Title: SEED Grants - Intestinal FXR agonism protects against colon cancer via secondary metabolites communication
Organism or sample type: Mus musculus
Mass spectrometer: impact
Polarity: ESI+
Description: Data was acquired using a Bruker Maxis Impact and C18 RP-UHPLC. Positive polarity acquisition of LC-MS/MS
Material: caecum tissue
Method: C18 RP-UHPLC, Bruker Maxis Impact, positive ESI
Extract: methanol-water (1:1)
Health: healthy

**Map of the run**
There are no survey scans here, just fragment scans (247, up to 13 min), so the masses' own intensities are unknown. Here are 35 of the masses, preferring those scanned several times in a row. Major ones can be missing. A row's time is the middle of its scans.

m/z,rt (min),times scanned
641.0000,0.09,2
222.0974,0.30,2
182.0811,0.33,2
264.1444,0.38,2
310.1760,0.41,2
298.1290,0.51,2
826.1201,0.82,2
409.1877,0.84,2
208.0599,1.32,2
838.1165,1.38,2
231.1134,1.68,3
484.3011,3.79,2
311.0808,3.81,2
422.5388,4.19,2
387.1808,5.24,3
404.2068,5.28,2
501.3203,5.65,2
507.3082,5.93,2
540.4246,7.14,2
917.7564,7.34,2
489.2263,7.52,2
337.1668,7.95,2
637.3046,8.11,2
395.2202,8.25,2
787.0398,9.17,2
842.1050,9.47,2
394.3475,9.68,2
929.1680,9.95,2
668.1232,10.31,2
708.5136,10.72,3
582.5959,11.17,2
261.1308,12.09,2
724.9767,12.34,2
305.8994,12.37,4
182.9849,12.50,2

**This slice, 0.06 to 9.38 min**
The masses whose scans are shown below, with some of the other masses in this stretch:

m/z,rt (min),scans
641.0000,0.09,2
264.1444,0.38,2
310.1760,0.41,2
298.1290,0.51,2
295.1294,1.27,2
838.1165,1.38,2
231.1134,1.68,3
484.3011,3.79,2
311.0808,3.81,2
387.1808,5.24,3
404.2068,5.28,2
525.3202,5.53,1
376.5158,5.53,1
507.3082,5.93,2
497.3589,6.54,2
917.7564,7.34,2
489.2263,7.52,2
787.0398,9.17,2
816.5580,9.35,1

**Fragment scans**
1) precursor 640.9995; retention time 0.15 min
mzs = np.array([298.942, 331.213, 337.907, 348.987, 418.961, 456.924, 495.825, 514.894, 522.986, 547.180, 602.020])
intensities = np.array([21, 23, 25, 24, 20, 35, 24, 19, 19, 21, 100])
Reads as inorganic or metal-containing ion.

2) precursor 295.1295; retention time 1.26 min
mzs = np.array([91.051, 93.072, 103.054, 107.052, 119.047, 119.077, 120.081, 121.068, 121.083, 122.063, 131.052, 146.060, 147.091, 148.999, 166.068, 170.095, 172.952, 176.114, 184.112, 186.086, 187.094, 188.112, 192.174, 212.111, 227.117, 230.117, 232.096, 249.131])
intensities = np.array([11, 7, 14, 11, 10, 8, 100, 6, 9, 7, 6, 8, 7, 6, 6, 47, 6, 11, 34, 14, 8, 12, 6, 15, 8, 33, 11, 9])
Best ion formula, uncertain: C14H19N2O5+.
Possible structures for C14H18N2O5 [M+H]+ (probability): Glutamylphenylalanine, NC(CCC(=O)NC(Cc1ccccc1)C(=O)O)C(=O)O: 11%; Gaburedin A, O=C(O)CCCNC(=O)NC(Cc1ccccc1)C(=O)O: 3%; none of these: 86%
Peaks: 232.096: C13H14NO3+ loss of CH5NO2; 184.112: C13H14N+ loss of CH5NO5; 147.091: C9H11N2+ loss of C5H8O5; 146.060: C9H8NO+ loss of C5H11NO4; 120.081: C8H10N+ loss of C6H9NO5; 103.054: C8H7+ loss of C6H12N2O5; 91.051: C2H7N2O2+

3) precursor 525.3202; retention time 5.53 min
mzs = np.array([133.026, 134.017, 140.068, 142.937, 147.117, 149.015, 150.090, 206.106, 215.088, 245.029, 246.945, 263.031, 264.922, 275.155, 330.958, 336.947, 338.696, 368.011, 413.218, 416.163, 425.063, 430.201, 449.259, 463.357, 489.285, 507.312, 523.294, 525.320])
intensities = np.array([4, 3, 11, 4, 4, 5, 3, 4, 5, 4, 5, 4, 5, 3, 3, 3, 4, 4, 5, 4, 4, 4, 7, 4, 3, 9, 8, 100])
Best ion formula, uncertain: C30H46NaO6+. A better scan would help confirm this.

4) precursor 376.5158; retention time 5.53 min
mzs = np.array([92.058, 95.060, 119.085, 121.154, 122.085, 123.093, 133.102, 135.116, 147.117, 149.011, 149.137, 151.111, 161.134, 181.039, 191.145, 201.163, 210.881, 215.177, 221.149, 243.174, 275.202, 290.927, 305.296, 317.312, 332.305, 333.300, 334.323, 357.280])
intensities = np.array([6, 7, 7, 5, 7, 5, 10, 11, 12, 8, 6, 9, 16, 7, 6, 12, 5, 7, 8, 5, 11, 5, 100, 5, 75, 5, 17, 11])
Low-mass fragments fit 147.117 C11H15+, 135.116 C10H15+, 123.093 C7H11N2+, 95.060 C5H7N2+.

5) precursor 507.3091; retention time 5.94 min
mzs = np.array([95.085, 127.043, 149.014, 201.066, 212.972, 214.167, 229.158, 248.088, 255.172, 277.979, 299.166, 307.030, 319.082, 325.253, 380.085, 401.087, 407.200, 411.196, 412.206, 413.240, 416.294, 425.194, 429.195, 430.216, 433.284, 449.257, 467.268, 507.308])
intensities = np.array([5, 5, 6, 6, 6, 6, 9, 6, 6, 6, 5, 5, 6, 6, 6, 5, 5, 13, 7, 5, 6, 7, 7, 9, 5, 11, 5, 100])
Composition C30H44NaO5+; not identified further. This ion alone may not settle the call.

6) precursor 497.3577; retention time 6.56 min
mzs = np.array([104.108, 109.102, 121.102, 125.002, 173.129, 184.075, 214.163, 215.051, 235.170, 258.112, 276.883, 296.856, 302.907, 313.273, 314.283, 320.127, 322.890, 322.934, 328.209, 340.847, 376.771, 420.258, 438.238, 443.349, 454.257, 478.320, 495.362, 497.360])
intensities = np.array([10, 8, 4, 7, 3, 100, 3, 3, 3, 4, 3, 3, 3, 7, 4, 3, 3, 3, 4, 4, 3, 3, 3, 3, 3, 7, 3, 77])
Low-mass fragments fit 109.102 C8H13+, 104.108 C5H14NO+. Candidate ion formulas, none certain: C27H49N2O6+, score 0.11.

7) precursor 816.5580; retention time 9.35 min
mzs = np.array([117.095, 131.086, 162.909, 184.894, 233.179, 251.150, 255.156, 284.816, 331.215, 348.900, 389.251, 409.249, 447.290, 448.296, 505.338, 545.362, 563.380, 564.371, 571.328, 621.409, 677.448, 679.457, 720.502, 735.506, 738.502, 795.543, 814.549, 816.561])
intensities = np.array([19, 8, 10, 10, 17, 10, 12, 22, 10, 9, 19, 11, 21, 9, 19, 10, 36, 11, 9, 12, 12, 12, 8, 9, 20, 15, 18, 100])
Low-mass fragments fit 131.086 C10H11+.

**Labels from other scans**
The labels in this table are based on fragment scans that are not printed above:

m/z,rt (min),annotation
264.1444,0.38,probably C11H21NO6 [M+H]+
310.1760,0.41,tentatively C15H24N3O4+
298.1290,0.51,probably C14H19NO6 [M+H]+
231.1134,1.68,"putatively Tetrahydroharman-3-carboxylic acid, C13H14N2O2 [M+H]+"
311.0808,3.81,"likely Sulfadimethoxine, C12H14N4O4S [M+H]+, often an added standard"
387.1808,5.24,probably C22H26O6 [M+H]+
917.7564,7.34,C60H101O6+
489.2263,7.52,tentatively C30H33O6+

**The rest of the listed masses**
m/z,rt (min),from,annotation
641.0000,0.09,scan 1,probably an inorganic or metal-containing ion
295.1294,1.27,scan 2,tentatively C14H19N2O5+
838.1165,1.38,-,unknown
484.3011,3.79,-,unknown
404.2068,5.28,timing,probably [M+NH4]+ of the molecule that gives 387.1808 (C22H26O6)
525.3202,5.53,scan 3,tentatively C30H46NaO6+
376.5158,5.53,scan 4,unknown
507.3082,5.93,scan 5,probably C30H44NaO5+
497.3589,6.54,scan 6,unknown
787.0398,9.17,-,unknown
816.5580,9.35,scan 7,unknown

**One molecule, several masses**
- At 5.24 min, 2 masses probably come from one molecule, C22H26O6: 387.1808 [M+H]+ and 404.2068 [M+NH4]+.